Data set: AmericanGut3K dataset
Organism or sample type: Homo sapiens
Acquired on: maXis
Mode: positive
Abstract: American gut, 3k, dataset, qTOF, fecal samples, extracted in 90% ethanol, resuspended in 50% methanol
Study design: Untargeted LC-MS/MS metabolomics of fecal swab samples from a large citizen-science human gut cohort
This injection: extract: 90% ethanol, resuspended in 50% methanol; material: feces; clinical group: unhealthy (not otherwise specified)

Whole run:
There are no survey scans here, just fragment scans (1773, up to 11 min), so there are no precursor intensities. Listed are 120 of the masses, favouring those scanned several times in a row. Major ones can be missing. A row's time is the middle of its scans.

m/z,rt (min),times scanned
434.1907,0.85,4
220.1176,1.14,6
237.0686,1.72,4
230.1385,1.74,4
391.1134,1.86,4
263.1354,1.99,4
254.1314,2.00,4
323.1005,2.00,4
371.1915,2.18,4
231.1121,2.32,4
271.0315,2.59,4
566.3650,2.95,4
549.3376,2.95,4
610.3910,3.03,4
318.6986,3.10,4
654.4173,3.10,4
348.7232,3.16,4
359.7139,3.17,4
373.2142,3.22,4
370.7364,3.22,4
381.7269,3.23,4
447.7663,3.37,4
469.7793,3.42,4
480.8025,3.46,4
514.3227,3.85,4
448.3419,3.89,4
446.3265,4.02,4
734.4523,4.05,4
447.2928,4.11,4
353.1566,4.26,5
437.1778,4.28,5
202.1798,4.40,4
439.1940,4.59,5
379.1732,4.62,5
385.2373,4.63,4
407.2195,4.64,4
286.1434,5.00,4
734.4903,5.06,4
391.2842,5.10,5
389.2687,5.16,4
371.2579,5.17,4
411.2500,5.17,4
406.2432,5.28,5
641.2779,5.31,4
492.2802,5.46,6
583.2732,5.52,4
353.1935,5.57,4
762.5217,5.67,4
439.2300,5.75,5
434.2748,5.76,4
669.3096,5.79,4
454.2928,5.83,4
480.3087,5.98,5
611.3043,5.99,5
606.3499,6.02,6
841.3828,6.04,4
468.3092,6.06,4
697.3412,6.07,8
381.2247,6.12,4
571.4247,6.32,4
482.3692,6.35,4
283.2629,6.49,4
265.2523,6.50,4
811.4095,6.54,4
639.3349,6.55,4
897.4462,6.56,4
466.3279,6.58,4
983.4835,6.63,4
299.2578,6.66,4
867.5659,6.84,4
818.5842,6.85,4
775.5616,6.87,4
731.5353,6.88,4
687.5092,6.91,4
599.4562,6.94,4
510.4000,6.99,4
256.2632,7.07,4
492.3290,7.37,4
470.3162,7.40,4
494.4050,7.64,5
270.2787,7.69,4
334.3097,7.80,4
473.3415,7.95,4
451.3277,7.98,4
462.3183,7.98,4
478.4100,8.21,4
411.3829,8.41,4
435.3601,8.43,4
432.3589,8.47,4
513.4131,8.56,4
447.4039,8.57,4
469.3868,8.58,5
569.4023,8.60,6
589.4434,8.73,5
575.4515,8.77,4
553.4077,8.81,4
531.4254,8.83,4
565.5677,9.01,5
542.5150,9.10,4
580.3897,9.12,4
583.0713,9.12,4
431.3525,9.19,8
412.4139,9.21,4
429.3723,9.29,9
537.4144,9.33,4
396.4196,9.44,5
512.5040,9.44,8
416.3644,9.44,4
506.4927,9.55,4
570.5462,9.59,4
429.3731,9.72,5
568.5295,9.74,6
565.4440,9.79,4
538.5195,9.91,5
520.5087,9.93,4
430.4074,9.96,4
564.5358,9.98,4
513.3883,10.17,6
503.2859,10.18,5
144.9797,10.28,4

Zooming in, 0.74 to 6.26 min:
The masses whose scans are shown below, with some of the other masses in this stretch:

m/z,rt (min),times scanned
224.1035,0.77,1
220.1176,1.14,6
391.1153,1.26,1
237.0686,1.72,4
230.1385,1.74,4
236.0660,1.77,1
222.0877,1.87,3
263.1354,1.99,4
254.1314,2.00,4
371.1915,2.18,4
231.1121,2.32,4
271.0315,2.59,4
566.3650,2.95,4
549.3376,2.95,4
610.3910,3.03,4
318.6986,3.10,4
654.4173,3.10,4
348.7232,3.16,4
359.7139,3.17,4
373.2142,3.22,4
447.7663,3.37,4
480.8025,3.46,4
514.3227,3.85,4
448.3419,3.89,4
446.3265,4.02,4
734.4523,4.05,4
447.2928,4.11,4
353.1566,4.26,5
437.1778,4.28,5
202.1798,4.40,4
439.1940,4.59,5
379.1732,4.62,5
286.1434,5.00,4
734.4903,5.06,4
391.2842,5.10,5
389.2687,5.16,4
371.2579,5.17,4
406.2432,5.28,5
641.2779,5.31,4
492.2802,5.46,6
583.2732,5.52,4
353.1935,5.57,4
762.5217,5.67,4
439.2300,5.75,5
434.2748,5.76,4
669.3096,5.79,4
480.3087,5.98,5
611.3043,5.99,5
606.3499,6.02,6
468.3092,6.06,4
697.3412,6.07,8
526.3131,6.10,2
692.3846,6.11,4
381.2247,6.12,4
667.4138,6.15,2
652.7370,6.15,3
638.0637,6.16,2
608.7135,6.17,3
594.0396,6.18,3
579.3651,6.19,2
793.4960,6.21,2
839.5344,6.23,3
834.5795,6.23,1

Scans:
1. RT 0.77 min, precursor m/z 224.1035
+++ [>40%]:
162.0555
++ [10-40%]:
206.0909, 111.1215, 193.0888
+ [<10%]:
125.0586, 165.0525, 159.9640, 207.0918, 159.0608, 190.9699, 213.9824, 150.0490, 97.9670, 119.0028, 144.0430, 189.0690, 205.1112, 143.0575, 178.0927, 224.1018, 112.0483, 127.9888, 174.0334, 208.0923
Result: Tentative composition C10H14N3O3+. A better scan would help confirm this. (p = 0.90).
Peak formulas, by exact mass:
- 125.0586 C7H9O2+ (C3H5N3O lost)
- 162.0555 C9H8NO2+ (CH6N2O lost)
- 206.0909 C10H12N3O2+ (H2O lost)
- 224.1018 precursor

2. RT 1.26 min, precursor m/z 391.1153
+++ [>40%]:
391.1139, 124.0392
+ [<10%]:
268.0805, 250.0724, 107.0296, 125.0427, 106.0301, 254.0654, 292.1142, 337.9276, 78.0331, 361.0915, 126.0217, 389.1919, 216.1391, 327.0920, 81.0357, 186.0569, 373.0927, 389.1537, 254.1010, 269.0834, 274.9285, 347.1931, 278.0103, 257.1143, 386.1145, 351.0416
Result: Tentatively O=C(OC1C(O)C(O)C(OC(=O)c2cccnc2)C(O)C1O)c1cccnc1 or a related isomer (C18H18N2O8, [M+H]+). (p = 0.51). Likely class: Pyridines and derivatives.
Peak formulas, by exact mass:
- 124.0392 C6H6NO2+
- 268.0805 C12H14NO6+
- 391.1139 precursor
Candidates for C18H18N2O8 [M+H]+, with the chance of each:
- O=C(OC1C(O)C(O)C(OC(=O)c2cccnc2)C(O)C1O)c1cccnc1: 0.14
- O=C(OCC1OC(OC(=O)c2cccnc2)C(O)C(O)C1O)c1cccnc1 (in silico): 0.05
- something else: 0.81

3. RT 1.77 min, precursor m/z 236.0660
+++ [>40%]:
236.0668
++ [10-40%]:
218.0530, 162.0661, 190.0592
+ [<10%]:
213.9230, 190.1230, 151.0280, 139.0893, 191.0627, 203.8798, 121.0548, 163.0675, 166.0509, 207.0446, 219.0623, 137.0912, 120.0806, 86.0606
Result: Tentative composition C10H10N3O4+. A better scan would help confirm this.

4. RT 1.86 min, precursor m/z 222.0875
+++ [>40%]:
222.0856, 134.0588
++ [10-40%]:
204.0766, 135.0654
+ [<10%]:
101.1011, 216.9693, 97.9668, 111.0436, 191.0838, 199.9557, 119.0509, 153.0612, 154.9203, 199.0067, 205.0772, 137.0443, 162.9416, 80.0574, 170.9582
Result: Tentative composition C10H12N3O3+. This spectrum alone may not be enough to confirm it.

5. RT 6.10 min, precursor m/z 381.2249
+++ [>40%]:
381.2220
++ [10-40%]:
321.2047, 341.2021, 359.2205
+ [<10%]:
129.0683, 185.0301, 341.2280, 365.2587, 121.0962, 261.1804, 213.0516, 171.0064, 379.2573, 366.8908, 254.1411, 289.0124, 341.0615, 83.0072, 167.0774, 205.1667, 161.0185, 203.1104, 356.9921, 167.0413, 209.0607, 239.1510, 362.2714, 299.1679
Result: Tentative composition C19H34NaO6+. A better scan would help confirm this.

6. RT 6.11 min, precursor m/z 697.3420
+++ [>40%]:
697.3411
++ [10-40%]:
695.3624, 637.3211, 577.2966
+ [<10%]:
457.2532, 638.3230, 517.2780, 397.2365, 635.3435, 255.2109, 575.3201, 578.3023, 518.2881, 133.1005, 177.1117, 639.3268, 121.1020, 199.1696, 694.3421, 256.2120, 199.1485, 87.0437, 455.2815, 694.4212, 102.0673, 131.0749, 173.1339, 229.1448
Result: Tentative composition C33H54NaO14+. A better scan would help confirm this. (p = 0.80).
Peak formulas, by exact mass:
- 87.0437 C4H7O2+
- 133.1005 C10H13+
- 177.1117 C8H17O4+
- 199.1485 C15H19+
- 199.1696 C12H23O2+
- 255.2109 C19H27+
- 397.2365 C23H34NaO4+
- 455.2815 C21H43O10+
- 457.2532 C25H38NaO6+
- 517.2780 C27H42NaO8+
- 697.3411 precursor

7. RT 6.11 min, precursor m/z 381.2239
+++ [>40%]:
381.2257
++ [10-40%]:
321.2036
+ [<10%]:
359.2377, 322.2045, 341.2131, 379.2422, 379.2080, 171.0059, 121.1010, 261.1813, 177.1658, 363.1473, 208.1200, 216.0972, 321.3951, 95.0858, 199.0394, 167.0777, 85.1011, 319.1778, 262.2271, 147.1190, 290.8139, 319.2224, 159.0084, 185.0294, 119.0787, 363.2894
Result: Tentative composition C19H34NaO6+. A better scan would help confirm this.

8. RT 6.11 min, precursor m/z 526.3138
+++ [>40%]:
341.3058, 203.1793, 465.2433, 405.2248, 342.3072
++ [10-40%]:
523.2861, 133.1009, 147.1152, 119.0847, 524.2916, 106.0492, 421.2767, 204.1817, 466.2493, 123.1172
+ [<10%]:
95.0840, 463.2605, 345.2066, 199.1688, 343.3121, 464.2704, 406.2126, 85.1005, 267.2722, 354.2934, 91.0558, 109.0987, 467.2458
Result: Likely the lipid LPS 18:0 (C24H48NO9P, [M+H]+). (p = 0.81).
Peak formulas, by exact mass:
- 85.1005 C6H13+
- 106.0492 C3H8NO3+
- 119.0847 C9H11+
- 123.1172 C9H15+
- 133.1009 C10H13+
- 199.1688 C12H23O2+
- 203.1793 C15H23+
- 341.3058 C21H41O3+
- 345.2066 C21H29O4+
- 405.2248 C16H38O9P+

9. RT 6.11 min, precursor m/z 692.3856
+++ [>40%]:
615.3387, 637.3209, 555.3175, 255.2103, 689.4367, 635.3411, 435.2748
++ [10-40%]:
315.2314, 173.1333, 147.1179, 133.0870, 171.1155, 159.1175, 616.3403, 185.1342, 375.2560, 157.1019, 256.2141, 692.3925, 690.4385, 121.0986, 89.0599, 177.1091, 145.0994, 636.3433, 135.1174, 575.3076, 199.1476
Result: Tentative composition C33H58NO14+. A better scan would help confirm this. (p = 0.79).
Peak formulas, by exact mass:
- 89.0599 C4H9O2+
- 135.1174 C10H15+
- 157.1019 C12H13+
- 159.1175 C12H15+
- 171.1155 C13H15+
- 199.1476 C15H19+
- 255.2103 C19H27+
- 315.2314 C21H31O2+
- 375.2560 C26H33NO+•
- 435.2748 C25H39O6+
- 615.3387 C31H51O12+ (C2H7NO2 lost)

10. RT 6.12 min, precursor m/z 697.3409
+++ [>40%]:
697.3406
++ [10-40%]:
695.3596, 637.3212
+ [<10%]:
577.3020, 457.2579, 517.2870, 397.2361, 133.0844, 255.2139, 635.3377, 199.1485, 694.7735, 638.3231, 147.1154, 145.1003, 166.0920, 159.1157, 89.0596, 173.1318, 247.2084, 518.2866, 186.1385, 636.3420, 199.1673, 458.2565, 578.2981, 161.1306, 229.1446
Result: Tentative composition C33H54NaO14+. A better scan would help confirm this. (p = 0.80).
Peak formulas, by exact mass:
- 89.0596 C4H9O2+
- 145.1003 C11H13+
- 159.1157 C12H15+
- 173.1318 C13H17+
- 199.1485 C15H19+
- 397.2361 C23H34NaO4+
- 457.2579 C25H38NaO6+
- 517.2870 C22H45O13+
- 577.3020 C31H45O10+
- 635.3377 C32H52NaO11+ (CH2O3 lost)
- 697.3406 precursor

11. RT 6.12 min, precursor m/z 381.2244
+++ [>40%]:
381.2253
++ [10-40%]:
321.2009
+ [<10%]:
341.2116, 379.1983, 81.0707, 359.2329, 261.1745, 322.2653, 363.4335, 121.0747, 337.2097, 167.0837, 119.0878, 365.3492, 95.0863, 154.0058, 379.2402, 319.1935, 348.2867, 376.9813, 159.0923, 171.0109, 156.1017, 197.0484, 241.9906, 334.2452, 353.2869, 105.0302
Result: Tentative composition C19H34NaO6+.

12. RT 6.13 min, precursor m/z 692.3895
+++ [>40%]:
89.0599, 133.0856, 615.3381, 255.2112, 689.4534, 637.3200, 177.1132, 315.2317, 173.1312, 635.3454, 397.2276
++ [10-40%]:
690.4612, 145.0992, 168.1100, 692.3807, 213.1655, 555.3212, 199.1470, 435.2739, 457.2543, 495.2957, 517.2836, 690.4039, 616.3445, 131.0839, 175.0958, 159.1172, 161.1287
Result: Tentative composition C33H58NO14+. A better scan would help confirm this. (p = 0.71).
Peak formulas, by exact mass:
- 89.0599 C4H9O2+
- 133.0856 C6H13O3+
- 159.1172 C12H15+
- 173.1312 C13H17+
- 175.0958 C8H15O4+
- 199.1470 C15H19+
- 255.2112 C19H27+
- 315.2317 C21H31O2+
- 435.2739 C25H39O6+
- 495.2957 C27H43O8+
- 517.2836 C22H45O13+
- 615.3381 C31H51O12+ (C2H7NO2 lost)
- 616.3445 C31H52O12+•
- 692.3807 precursor

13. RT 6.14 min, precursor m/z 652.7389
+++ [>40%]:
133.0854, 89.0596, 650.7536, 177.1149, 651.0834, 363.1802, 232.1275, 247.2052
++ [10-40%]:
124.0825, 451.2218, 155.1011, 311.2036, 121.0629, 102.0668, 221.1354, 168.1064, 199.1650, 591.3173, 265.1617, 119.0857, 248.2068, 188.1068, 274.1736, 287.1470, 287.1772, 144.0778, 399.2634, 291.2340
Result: Low-mass fragments fit 119.0857 C9H11+, 89.0596 C4H9O2+. Often a marker: 89.0596 (polyethylene glycol unit); isomers are possible.

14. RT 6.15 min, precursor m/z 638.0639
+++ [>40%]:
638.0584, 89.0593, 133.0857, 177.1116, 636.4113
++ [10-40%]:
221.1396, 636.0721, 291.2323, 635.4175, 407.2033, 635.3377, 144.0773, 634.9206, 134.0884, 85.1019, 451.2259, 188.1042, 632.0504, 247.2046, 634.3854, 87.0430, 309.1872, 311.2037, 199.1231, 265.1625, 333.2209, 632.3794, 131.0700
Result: Low-mass fragments fit 89.0593 C4H9O2+, 87.0430 C4H7O2+, 85.1019 C6H13+. Often a marker: 89.0593 (polyethylene glycol unit); isomers are possible.

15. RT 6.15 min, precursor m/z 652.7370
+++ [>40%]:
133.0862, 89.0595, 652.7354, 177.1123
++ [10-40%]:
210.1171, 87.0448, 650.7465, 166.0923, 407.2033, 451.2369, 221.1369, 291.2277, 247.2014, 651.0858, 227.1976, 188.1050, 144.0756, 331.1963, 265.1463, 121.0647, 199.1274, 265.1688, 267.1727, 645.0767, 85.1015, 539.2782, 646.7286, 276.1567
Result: Low-mass fragments fit 144.0756 C5H10N3O2+, 133.0862 C6H13O3+, 89.0595 C4H9O2+, 87.0448 C4H7O2+, 85.1015 C6H13+. Often a marker: 133.0862 (polyethylene glycol unit), 89.0595 (polyethylene glycol unit); isomers are possible.

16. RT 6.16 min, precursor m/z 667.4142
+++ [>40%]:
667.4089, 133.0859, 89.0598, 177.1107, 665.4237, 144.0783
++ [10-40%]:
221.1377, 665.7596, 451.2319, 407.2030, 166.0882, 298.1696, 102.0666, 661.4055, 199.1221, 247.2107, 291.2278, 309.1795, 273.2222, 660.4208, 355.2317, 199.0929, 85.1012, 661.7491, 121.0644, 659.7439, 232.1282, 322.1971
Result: Low-mass fragments fit 133.0859 C6H13O3+, 89.0598 C4H9O2+, 85.1012 C6H13+. Often a marker: 133.0859 (polyethylene glycol unit), 89.0598 (polyethylene glycol unit); isomers are possible.

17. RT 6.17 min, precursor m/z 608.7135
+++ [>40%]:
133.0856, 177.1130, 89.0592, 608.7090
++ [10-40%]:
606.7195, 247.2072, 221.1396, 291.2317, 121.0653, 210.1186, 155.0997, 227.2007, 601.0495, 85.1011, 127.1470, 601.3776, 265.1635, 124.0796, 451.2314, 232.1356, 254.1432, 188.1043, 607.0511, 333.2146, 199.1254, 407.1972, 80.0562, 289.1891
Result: Low-mass fragments fit 127.1470 C9H19+, 121.0653 C8H9O+, 89.0592 C4H9O2+, 85.1011 C6H13+. Often a marker: 89.0592 (polyethylene glycol unit); isomers are possible.

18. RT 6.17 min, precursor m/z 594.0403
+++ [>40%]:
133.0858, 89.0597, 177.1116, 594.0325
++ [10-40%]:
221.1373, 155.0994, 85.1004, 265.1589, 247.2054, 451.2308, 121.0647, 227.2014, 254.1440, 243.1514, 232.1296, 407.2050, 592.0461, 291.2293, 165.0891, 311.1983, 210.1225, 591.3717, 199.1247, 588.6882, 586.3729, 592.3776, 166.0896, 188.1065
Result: Low-mass fragments fit 89.0597 C4H9O2+, 85.1004 C6H13+. Often a marker: 89.0597 (polyethylene glycol unit); isomers are possible.

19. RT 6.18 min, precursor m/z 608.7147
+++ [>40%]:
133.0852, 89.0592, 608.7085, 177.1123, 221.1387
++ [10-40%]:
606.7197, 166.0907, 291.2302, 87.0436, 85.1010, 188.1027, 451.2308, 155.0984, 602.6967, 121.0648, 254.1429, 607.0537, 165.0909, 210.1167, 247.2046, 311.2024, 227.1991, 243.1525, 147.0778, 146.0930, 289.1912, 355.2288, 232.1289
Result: Low-mass fragments fit 121.0648 C8H9O+, 89.0592 C4H9O2+, 87.0436 C4H7O2+, 85.1010 C6H13+. Often a marker: 89.0592 (polyethylene glycol unit); isomers are possible.

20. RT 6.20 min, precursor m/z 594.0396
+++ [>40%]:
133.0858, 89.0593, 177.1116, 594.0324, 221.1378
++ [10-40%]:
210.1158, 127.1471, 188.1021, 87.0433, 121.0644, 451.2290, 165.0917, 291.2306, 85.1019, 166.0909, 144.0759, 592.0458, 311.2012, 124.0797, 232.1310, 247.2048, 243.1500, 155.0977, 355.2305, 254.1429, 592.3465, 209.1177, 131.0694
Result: Low-mass fragments fit 165.0917 C10H13O2+, 144.0759 C5H10N3O2+, 127.1471 C9H19+, 89.0593 C4H9O2+, 87.0433 C4H7O2+, 85.1019 C6H13+. Often a marker: 89.0593 (polyethylene glycol unit); isomers are possible.

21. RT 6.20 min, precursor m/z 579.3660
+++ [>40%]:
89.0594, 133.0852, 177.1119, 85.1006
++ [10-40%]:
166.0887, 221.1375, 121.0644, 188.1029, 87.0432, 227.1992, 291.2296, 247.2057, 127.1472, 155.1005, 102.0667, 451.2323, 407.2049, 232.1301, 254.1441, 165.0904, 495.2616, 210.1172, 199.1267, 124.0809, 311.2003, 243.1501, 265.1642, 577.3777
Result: Low-mass fragments fit 127.1472 C9H19+, 89.0594 C4H9O2+, 87.0432 C4H7O2+, 85.1006 C6H13+. Often a marker: 89.0594 (polyethylene glycol unit); isomers are possible.

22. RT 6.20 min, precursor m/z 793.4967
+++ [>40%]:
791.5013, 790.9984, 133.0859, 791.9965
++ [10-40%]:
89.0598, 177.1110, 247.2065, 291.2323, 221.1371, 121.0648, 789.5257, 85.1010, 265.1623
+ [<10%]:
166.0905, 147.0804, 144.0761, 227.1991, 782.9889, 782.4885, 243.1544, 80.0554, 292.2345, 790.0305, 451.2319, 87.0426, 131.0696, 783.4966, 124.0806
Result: Low-mass fragments fit 144.0761 C5H10N3O2+, 133.0859 C6H13O3+, 121.0648 C8H9O+, 89.0598 C4H9O2+, 85.1010 C6H13+. Often a marker: 133.0859 (polyethylene glycol unit), 89.0598 (polyethylene glycol unit); isomers are possible.

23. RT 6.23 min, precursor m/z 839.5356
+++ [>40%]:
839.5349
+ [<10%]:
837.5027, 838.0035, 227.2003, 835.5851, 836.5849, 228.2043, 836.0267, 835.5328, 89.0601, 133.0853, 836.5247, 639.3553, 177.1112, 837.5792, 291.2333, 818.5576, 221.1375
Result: Tentative composition C40H80NaO16+.

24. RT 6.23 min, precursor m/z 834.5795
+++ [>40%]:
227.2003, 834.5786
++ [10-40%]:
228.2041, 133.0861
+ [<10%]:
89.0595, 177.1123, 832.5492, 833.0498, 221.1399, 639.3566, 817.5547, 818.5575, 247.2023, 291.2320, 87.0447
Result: [M+NH4]+ of C40H80O16; probably CCCCCCCCCCCC(=O)OCCOCCOCCOCCOCCOCCOCCOCCOCCOCCOCCOCCOCCOCCO or a near isomer. (p = 0.76).
Peak formulas, by exact mass:
- 89.0595 C4H9O2+
- 133.0861 C6H13O3+
- 177.1123 C8H17O4+
- 227.2003 C14H27O2+
- 834.5786 precursor

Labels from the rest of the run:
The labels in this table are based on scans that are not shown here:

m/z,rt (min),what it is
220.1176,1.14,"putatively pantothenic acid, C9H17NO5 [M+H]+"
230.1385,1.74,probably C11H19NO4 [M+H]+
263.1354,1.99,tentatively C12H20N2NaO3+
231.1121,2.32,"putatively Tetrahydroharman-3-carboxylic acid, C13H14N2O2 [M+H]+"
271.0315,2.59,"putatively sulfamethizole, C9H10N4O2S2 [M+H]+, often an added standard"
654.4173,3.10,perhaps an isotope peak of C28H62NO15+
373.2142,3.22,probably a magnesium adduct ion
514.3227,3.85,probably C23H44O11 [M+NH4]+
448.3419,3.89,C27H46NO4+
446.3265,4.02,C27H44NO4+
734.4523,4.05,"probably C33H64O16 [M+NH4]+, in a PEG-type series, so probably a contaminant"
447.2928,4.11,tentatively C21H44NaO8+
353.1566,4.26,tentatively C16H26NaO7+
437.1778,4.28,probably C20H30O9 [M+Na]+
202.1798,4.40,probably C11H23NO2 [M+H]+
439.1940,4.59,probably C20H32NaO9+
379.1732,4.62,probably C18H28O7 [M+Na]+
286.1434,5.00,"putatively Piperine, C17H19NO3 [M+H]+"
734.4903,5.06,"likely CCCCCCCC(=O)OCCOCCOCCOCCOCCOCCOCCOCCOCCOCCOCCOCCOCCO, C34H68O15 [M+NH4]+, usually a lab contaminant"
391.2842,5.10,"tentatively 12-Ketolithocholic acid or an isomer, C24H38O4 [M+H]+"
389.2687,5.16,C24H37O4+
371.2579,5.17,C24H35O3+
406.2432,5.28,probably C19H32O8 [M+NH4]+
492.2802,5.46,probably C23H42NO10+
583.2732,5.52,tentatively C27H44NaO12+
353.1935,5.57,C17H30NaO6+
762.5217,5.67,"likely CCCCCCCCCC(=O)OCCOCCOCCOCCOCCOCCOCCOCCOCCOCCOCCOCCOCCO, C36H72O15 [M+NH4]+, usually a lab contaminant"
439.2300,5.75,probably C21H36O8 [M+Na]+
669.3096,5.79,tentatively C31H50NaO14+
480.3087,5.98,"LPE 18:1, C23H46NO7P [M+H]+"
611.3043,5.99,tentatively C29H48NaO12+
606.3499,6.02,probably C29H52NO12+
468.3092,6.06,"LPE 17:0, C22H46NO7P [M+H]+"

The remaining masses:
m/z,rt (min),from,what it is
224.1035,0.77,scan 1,tentatively C10H14N3O3+
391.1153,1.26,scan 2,"tentatively O=C(OC1C(O)C(O)C(OC(=O)c2cccnc2)C(O)C1O)c1cccnc1 or an isomer, C18H18N2O8 [M+H]+"
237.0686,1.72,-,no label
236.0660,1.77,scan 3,tentatively C10H10N3O4+
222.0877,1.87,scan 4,tentatively C10H12N3O3+
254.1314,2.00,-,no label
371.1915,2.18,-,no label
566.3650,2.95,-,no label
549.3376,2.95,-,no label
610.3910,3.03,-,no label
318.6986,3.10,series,"likely a PEG-type polymer or detergent, one of a series 44.026 Da apart in neutral mass"
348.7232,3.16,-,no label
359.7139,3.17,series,"likely a PEG-type polymer or detergent, one of a series 44.026 Da apart in neutral mass"
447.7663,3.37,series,"likely a PEG-type polymer or detergent, one of a series 44.026 Da apart in neutral mass"
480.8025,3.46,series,"likely a PEG-type polymer or detergent, one of a series 44.026 Da apart in neutral mass"
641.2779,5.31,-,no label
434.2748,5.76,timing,probably [M+NH4]+ of the molecule that gives 439.2300 (C21H36O8)
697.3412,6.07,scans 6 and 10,tentatively C33H54NaO14+
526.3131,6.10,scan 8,"likely LPS 18:0, C24H48NO9P [M+H]+"
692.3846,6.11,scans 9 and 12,tentatively C33H58NO14+
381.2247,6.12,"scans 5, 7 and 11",tentatively C19H34NaO6+
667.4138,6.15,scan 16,no label
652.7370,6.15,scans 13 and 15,no label
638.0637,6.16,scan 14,no label
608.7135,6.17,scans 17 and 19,no label
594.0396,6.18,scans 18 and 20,no label
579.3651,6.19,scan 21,no label
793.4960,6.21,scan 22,no label
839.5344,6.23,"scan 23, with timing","probably [M+Na]+ of the molecule that gives 834.5795 (C40H80O16), usually a lab contaminant"
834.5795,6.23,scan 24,"likely CCCCCCCCCCCC(=O)OCCOCCOCCOCCOCCOCCOCCOCCOCCOCCOCCOCCOCCOCCO or an isomer, C40H80O16 [M+NH4]+, usually a lab contaminant"

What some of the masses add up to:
- At 5.75 min, 2 masses probably come from one molecule, C21H36O8: 439.2300 [M+Na]+ and 434.2748 [M+NH4]+.
- At 6.23 min, 2 masses probably come from one molecule, likely CCCCCCCCCCCC(=O)OCCOCCOCCOCCOCCOCCOCCOCCOCCOCCOCCOCCOCCOCCO or an isomer (C40H80O16), usually a lab contaminant: 834.5795 [M+NH4]+ and 839.5344 [M+Na]+.